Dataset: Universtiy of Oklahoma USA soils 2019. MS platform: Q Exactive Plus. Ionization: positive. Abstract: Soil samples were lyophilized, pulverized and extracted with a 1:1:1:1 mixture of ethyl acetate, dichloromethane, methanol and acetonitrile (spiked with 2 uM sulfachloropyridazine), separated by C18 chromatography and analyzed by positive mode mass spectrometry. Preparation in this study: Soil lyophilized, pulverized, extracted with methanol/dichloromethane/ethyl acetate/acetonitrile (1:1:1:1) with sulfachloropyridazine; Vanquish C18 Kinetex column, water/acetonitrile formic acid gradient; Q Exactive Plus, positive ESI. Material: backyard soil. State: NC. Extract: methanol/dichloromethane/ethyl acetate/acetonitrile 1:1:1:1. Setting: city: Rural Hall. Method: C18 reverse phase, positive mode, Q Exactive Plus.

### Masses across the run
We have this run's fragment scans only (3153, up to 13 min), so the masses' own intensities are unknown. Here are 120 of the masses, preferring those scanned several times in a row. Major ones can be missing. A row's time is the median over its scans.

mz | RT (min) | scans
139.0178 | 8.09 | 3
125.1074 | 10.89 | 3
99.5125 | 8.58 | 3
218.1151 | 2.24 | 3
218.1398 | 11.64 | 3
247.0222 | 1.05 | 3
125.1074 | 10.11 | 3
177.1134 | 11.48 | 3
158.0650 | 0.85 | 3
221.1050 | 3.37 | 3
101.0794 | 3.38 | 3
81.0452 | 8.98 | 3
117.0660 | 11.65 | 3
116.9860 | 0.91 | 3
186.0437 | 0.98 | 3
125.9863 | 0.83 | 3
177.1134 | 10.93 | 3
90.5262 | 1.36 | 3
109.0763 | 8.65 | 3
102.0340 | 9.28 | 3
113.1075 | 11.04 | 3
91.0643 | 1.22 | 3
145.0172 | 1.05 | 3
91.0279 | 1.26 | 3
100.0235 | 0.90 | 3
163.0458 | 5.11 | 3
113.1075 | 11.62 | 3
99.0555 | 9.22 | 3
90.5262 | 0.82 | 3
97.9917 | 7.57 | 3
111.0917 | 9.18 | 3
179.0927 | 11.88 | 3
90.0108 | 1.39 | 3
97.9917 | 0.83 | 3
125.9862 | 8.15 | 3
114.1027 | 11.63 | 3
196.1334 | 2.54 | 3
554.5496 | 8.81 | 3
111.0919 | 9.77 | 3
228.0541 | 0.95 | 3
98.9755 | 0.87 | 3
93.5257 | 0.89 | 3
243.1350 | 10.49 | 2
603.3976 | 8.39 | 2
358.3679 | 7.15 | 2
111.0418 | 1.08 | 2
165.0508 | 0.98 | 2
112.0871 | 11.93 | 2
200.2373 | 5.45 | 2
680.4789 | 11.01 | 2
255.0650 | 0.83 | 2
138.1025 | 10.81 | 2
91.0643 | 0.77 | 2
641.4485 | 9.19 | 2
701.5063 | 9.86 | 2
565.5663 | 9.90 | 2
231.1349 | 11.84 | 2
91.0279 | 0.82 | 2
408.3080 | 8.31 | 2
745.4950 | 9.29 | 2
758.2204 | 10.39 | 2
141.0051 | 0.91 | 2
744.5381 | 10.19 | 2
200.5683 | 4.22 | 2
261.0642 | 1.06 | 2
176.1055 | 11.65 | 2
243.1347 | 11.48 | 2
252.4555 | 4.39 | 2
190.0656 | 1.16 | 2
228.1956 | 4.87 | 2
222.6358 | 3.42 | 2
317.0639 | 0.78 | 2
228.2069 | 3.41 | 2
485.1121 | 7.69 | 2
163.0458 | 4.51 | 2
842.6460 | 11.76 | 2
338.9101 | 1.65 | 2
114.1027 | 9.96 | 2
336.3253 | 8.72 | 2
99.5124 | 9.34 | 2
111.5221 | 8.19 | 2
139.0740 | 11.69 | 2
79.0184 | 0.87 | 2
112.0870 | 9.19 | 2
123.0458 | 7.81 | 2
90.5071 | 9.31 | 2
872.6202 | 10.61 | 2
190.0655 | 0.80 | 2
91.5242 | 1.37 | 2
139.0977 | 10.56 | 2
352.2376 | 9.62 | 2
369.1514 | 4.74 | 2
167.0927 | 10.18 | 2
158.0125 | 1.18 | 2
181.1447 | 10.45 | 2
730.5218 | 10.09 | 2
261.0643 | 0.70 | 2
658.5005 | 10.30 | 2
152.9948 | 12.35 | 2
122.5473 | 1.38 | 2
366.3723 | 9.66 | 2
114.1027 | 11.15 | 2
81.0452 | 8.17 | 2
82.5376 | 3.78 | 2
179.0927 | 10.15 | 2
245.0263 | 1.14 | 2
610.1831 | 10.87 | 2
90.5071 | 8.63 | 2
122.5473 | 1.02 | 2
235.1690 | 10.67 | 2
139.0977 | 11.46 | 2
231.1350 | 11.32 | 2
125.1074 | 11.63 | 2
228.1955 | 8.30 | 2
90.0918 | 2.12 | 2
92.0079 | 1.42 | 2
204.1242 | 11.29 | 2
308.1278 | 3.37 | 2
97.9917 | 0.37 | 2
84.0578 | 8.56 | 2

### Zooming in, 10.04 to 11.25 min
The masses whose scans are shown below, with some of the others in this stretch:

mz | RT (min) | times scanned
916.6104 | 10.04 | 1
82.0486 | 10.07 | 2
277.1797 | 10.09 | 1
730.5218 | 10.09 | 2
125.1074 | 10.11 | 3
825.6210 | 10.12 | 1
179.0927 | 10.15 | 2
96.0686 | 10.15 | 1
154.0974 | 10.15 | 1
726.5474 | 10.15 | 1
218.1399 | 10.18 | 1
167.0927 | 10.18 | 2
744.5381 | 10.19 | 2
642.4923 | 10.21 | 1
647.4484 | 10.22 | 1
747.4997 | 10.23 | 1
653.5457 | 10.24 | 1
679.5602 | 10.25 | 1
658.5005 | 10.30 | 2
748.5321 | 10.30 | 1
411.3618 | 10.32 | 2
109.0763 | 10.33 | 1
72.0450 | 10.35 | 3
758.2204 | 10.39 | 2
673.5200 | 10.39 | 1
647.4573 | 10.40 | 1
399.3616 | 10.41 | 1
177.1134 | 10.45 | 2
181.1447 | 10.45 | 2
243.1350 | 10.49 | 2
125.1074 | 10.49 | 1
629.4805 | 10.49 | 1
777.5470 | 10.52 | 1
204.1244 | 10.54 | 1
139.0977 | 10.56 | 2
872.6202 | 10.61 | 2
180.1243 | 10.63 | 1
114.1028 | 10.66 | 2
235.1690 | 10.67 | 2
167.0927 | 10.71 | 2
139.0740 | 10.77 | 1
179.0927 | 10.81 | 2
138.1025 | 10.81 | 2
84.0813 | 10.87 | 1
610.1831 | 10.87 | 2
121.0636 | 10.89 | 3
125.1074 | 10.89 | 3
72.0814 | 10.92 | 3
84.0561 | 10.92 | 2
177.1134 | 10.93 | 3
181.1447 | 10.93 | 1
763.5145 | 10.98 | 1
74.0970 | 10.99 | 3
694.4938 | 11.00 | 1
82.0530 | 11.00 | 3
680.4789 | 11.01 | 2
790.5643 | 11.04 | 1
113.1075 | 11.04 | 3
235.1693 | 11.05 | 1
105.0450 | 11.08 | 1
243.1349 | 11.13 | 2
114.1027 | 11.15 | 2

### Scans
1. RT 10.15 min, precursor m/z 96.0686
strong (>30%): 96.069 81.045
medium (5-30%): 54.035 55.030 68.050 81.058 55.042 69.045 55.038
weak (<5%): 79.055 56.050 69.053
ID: Low-mass fragments fit 81.045 C4H5N2+, 69.045 C3H5N2+, 68.050 C4H6N+, 56.050 C3H6N+, 55.030 C2H3N2+, 54.035 C3H4N+.

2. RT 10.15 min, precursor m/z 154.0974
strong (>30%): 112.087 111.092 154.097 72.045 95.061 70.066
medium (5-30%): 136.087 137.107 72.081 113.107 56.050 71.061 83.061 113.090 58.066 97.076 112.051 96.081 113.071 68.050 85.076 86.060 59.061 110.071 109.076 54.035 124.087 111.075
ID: Likely formula C7H11N3O ([M+H]+, ion C7H12N3O+).
Peak assignments:
  154.097 = C7H12N3O+ precursor
  136.087 = C7H10N3+ (H2O lost)
  124.087 = C6H10N3+ (CH2O lost)
  113.071 = C5H9N2O+ (C2H3N lost)
  112.087 = C5H10N3+ (C2H2O lost)
  112.051 = C4H6N3O+ (C3H6 lost)
  111.092 = C6H11N2+ (HNCO lost)
  110.071 = C5H8N3+ (C2H4O lost)
  109.076 = C6H9N2+ (CH3NO lost)
  97.076 = C5H9N2+ (C2H3NO lost)
  96.081 = C6H10N+ (CH2N2O lost)
  95.061 = C5H7N2+ (C2H5NO lost)
  86.060 = C4H8NO+ (C3H4N2 lost)
  85.076 = C4H9N2+ (C3H3NO lost)
  83.061 = C4H7N2+ (C3H5NO lost)
  72.081 = C4H10N+ (C3H2N2O lost)
  72.045 = C3H6NO+ (C4H6N2 lost)
  71.061 = C3H7N2+ (C4H5NO lost)
  70.066 = C4H8N+ (C3H4N2O lost)
  68.050 = C4H6N+ (C3H6N2O lost)
  59.061 = C2H7N2+ (C5H5NO lost)
  58.066 = C3H8N+ (C4H4N2O lost)
  56.050 = C3H6N+ (C4H6N2O lost)
  54.035 = C3H4N+ (C4H8N2O lost)
Ranked candidates for C7H11N3O [M+H]+:
  37% N-Acetylhistamine, CC(=O)NCCc1c[nH]cn1
  63% other

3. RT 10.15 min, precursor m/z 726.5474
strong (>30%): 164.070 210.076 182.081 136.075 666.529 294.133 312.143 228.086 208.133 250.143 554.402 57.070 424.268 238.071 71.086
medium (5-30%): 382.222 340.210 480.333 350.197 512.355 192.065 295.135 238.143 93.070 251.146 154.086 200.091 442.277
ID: Tentative formulas, best first: C41H77NO7P+ 0.13. Precursor loses C2H4O2 to 666.529. Low-mass fragments fit 93.070 C7H9+, 71.086 C5H11+, 57.070 C4H9+.

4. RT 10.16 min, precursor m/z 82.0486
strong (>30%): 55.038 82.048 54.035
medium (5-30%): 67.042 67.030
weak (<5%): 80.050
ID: Precursor loses HCN to 55.038.

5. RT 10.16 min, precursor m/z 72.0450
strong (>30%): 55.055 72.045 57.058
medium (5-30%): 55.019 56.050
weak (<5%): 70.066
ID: The ion is C3H6NO+. May be an in-source fragment.

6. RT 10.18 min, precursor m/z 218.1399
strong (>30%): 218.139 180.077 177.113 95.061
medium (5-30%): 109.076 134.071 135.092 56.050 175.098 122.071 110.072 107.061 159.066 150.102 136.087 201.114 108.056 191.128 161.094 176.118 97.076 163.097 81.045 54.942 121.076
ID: The ion is C11H16N5+. A better scan would help confirm this.
Peak assignments:
  218.139 = C11H16N5+ precursor
  201.114 = C11H13N4+ (NH3 lost)
  191.128 = C10H15N4+ (HCN lost)
  176.118 = C10H14N3+ (CH2N2 lost)
  175.098 = C9H11N4+ (C2H5N lost)
  163.097 = C8H11N4+ (C3H5N lost)
  159.066 = C8H7N4+ (C3H9N lost)
  150.102 = C8H12N3+ (C3H4N2 lost)
  136.087 = C7H10N3+ (C4H6N2 lost)
  135.092 = C8H11N2+ (C3H5N3 lost)
  134.071 = C7H8N3+ (C4H8N2 lost)
  122.071 = C6H8N3+ (C5H8N2 lost)
  121.076 = C7H9N2+ (C4H7N3 lost)
  110.072 = C5H8N3+ (C6H8N2 lost)
  109.076 = C6H9N2+ (C5H7N3 lost)
  108.056 = C5H6N3+ (C6H10N2 lost)
  107.061 = C6H7N2+ (C5H9N3 lost)
  97.076 = C5H9N2+ (C6H7N3 lost)
  95.061 = C5H7N2+ (C6H9N3 lost)
  81.045 = C4H5N2+ (C7H11N3 lost)
  56.050 = C3H6N+ (C8H10N4 lost)

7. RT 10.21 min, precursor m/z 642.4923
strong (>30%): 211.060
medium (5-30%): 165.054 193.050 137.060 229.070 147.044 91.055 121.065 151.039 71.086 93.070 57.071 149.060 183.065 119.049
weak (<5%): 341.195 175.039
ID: [M+NH4]+ of C36H64O8; a weak lead is 4,6-bis(tridecoxycarbonyl)cyclohexane-1,3-dicarboxylic acid, CCCCCCCCCCCCCOC(=O)C1CC(C(=O)OCCCCCCCCCCCCC)C(C(=O)O)CC1C(=O)O or something close to it. Likely class: Carboxylic acids and derivatives.
Peak assignments:
  341.195 = C18H29O6+
  229.070 = C10H13O6+
  211.060 = C10H11O5+
  193.050 = C10H9O4+
  183.065 = C9H11O4+
  175.039 = C10H7O3+
  165.054 = C9H9O3+
  151.039 = C8H7O3+
  149.060 = C9H9O2+
  147.044 = C9H7O2+
  137.060 = C8H9O2+
  121.065 = C8H9O+
  119.049 = C8H7O+
  93.070 = C7H9+
  91.055 = C7H7+
  71.086 = C5H11+
  57.071 = C4H9+

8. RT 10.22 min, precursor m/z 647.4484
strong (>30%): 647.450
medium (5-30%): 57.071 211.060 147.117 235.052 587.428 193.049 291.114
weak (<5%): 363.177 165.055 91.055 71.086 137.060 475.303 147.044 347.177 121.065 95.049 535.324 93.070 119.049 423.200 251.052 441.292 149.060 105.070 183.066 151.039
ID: Elutes with scan 7, and the two masses fit one molecule, C36H64O8, as [M+NH4]+ there and [M+Na]+ here. The ion is then C36H64NaO8+.
Peak assignments:
  647.450 = C36H64NaO8+ precursor
  587.428 = C34H60NaO6+ (C2H4O2 lost)
  535.324 = C28H48NaO8+ (C8H16 lost)
  475.303 = C26H44NaO6+ (C10H20O2 lost)
  423.200 = C20H32NaO8+
  363.177 = C18H28NaO6+
  251.052 = C10H12NaO6+
  211.060 = C10H11O5+
  193.049 = C10H9O4+
  183.066 = C9H11O4+
  165.055 = C9H9O3+
  151.039 = C8H7O3+
  149.060 = C9H9O2+
  147.117 = C11H15+
  147.044 = C9H7O2+
  137.060 = C8H9O2+
  121.065 = C8H9O+
  119.049 = C8H7O+
  105.070 = C8H9+
  95.049 = C6H7O+
  93.070 = C7H9+
  91.055 = C7H7+
  71.086 = C5H11+
  57.071 = C4H9+

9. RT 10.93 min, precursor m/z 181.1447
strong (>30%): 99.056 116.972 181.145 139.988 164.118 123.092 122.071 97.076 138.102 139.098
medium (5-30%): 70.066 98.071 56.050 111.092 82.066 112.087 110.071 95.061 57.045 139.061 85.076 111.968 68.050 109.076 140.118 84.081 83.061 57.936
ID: Tentative composition C9H17N4+.
Peak assignments:
  181.145 = C9H17N4+ precursor
  164.118 = C9H14N3+ (NH3 lost)
  140.118 = C7H14N3+ (C2H3N lost)
  139.098 = C6H11N4+ (C3H6 lost)
  138.102 = C7H12N3+ (C2H5N lost)
  123.092 = C7H11N2+ (C2H6N2 lost)
  122.071 = C6H8N3+ (C3H9N lost)
  112.087 = C5H10N3+ (C4H7N lost)
  111.092 = C6H11N2+ (C3H6N2 lost)
  110.071 = C5H8N3+ (C4H9N lost)
  109.076 = C6H9N2+ (C3H8N2 lost)
  98.071 = C4H8N3+ (C5H9N lost)
  97.076 = C5H9N2+ (C4H8N2 lost)
  95.061 = C5H7N2+ (C4H10N2 lost)
  85.076 = C4H9N2+ (C5H8N2 lost)
  84.081 = C5H10N+ (C4H7N3 lost)
  83.061 = C4H7N2+ (C5H10N2 lost)
  82.066 = C5H8N+ (C4H9N3 lost)
  70.066 = C4H8N+ (C5H9N3 lost)
  68.050 = C4H6N+ (C5H11N3 lost)
  57.045 = C2H5N2+ (C7H12N2 lost)
  56.050 = C3H6N+ (C6H11N3 lost)

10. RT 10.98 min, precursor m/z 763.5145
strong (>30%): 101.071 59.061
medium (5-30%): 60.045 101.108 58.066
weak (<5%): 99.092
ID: Low-mass fragments fit 101.108 C5H13N2+, 101.071 C4H9N2O+, 60.045 C2H6NO+, 59.061 C2H7N2+, 58.066 C3H8N+.

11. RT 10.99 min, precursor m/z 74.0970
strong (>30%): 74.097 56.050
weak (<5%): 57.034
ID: Tentative composition C4H12N+.

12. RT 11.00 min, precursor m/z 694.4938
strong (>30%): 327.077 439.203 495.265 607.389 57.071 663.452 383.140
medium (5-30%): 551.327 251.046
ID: Precursor loses CH5N to 663.452. Low-mass fragments fit 57.071 C4H9+.

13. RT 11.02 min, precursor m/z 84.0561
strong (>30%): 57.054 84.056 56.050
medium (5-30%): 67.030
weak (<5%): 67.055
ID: Low-mass fragments fit 67.030 C3H3N2+, 56.050 C3H6N+.

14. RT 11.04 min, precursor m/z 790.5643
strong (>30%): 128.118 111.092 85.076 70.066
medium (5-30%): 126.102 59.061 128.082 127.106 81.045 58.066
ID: Low-mass fragments fit 111.092 C6H11N2+, 85.076 C4H9N2+, 81.045 C4H5N2+, 70.066 C4H8N+, 59.061 C2H7N2+, 58.066 C3H8N+. Often a marker: 70.066 (proline immonium); isomers are possible.

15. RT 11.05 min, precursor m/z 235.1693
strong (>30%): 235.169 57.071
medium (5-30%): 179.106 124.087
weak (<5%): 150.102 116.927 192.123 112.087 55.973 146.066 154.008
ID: [M+H]+ of C15H22O2, probably 3,5-Ditert-butyl-4-hydroxybenzaldehyde, CC(C)(C)c1cc(C=O)cc(C(C)(C)C)c1O.
Peak assignments:
  235.169 = C15H23O2+ precursor
  179.106 = C11H15O2+ (C4H8 lost)
  57.071 = C4H9+ (C11H14O2 lost)
Ranked candidates for C15H22O2 [M+H]+:
  74% 3,5-Ditert-butyl-4-hydroxybenzaldehyde, CC(C)(C)c1cc(C=O)cc(C(C)(C)C)c1O
  8% 3,5-Di-tert-butylsalicylaldehyde, CC(C)(C)c1cc(C=O)c(O)c(C(C)(C)C)c1
  18% other

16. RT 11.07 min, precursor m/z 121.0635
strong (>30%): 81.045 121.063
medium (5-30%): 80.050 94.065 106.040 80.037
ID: Low-mass fragments fit 81.045 C4H5N2+, 80.050 C5H6N+.

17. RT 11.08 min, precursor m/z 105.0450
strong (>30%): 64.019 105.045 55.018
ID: Tentative composition C6H5N2+. A better scan would help confirm this.
Peak assignments:
  105.045 = C6H5N2+ precursor
  64.019 = C4H2N+ (C2H3N lost)

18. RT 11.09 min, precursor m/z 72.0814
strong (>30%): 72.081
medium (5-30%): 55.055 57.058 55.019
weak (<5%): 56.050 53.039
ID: Likely formula C4H9N ([M+H]+, ion C4H10N+).
Peak assignments:
  72.081 = C4H10N+ precursor
  56.050 = C3H6N+ (CH4 lost)
  55.055 = C4H7+ (NH3 lost)
Ranked candidates:
  24% Pyrrolidine, C1CCNC1 as [M+H]+
  5% 1-amino-2-methylpropan-2-ol, CC(C)(O)CN as [M+H-H2O]+
  71% other

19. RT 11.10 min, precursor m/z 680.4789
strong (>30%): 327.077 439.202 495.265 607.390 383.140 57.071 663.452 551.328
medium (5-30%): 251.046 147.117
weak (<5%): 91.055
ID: [M+NH4]+ of C42H63O4P, probably Tris(2,4-di-tert-butylphenyl)phosphate, CC(C)(C)c1ccc(OP(=O)(Oc2ccc(C(C)(C)C)cc2C(C)(C)C)Oc2ccc(C(C)(C)C)cc2C(C)(C)C)c(C(C)(C)C)c1. Likely class: Organic phosphoric acids and derivatives.
Peak assignments:
  663.452 = C42H64O4P+ (NH3 lost)
  607.390 = C38H56O4P+ (C4H11N lost)
  551.328 = C34H48O4P+ (C8H19N lost)
  495.265 = C30H40O4P+ (C12H27N lost)
  439.202 = C26H32O4P+
  383.140 = C22H24O4P+
  327.077 = C18H16O4P+
  251.046 = C12H12O4P+
  147.117 = C11H15+
  91.055 = C7H7+
  57.071 = C4H9+
Ranked candidates for C42H63O4P [M+NH4]+:
  71% Tris(2,4-di-tert-butylphenyl)phosphate, CC(C)(C)c1ccc(OP(=O)(Oc2ccc(C(C)(C)C)cc2C(C)(C)C)Oc2ccc(C(C)(C)C)cc2C(C)(C)C)c(C(C)(C)C)c1
  29% other

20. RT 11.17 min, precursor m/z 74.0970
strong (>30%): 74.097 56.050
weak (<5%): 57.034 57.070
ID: Tentative composition C4H12N+. May be an in-source fragment.

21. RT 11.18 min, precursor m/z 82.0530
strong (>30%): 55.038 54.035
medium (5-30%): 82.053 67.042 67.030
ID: Low-mass fragments fit 67.030 C3H3N2+, 54.035 C3H4N+.

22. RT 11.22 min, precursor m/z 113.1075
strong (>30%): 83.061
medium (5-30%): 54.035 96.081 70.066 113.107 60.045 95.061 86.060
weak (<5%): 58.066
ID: Likely formula C6H12N2 ([M+H]+, ion C6H13N2+).
Peak assignments:
  113.107 = C6H13N2+ precursor
  96.081 = C6H10N+ (NH3 lost)
  83.061 = C4H7N2+ (C2H6 lost)
  70.066 = C4H8N+ (C2H5N lost)
  58.066 = C3H8N+ (C3H5N lost)
  54.035 = C3H4N+ (C3H9N lost)

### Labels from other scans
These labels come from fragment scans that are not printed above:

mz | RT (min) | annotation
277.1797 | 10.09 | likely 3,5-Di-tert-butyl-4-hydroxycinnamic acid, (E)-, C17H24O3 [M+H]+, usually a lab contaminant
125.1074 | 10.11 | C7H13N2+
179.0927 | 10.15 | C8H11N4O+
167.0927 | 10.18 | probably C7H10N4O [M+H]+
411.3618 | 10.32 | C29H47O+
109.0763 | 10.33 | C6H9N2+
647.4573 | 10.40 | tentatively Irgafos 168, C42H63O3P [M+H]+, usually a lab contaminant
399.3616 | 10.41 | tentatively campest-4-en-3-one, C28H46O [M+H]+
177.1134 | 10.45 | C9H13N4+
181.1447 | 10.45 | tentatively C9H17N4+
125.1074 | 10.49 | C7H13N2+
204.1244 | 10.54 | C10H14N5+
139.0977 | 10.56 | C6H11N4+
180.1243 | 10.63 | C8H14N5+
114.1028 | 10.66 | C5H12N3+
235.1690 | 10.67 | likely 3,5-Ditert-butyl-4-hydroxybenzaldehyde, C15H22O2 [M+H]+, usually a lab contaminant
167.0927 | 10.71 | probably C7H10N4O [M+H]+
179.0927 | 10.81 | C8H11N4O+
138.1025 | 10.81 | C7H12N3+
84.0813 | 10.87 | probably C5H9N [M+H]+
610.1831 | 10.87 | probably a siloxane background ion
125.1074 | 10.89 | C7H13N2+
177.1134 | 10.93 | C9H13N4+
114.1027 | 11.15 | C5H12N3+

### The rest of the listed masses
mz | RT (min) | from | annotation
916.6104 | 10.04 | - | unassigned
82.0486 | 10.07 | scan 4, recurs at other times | unassigned (perhaps background, or a peak's tail)
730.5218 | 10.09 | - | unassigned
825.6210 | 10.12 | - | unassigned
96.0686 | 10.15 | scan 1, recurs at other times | unassigned (perhaps background, or a peak's tail)
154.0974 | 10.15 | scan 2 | probably C7H11N3O [M+H]+
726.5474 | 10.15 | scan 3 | unassigned
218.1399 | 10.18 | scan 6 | probably C11H16N5+
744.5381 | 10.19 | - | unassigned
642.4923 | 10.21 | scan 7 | tentatively 4,6-bis(tridecoxycarbonyl)cyclohexane-1,3-dicarboxylic acid or an isomer, C36H64O8 [M+NH4]+, usually a lab contaminant
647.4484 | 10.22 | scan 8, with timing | probably [M+Na]+ of the molecule that gives 642.4923 (C36H64O8), usually a lab contaminant
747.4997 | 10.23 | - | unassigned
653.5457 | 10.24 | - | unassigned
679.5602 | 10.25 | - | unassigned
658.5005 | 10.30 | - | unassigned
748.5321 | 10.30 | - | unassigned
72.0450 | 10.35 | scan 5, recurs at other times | probably C3H6NO+ (perhaps background, or a peak's tail)
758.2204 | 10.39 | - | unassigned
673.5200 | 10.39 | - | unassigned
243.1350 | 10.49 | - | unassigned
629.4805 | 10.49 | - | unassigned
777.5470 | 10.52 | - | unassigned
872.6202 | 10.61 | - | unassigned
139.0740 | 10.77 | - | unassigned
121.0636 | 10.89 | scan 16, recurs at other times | unassigned (perhaps background, or a peak's tail)
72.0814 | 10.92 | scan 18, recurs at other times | probably C4H9N [M+H]+ (perhaps background, or a peak's tail)
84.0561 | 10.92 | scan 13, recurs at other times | unassigned (perhaps background, or a peak's tail)
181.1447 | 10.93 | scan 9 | tentatively C9H17N4+
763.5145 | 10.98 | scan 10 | unassigned
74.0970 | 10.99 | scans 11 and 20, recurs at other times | tentatively C4H12N+ (perhaps background, or a peak's tail)
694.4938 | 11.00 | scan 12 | unassigned
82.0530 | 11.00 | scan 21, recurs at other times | unassigned (perhaps background, or a peak's tail)
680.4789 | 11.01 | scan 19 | likely Tris(2,4-di-tert-butylphenyl)phosphate, C42H63O4P [M+NH4]+, usually a lab contaminant
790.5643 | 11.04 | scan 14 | unassigned
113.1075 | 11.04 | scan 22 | probably C6H12N2 [M+H]+
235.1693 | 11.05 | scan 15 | likely 3,5-Ditert-butyl-4-hydroxybenzaldehyde, C15H22O2 [M+H]+, usually a lab contaminant
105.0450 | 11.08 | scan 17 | tentatively C6H5N2+
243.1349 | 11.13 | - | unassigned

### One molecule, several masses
- At 10.21 min, 2 masses probably come from one molecule, tentatively 4,6-bis(tridecoxycarbonyl)cyclohexane-1,3-dicarboxylic acid or an isomer (C36H64O8), usually a lab contaminant: 642.4923 [M+NH4]+ and 647.4484 [M+Na]+.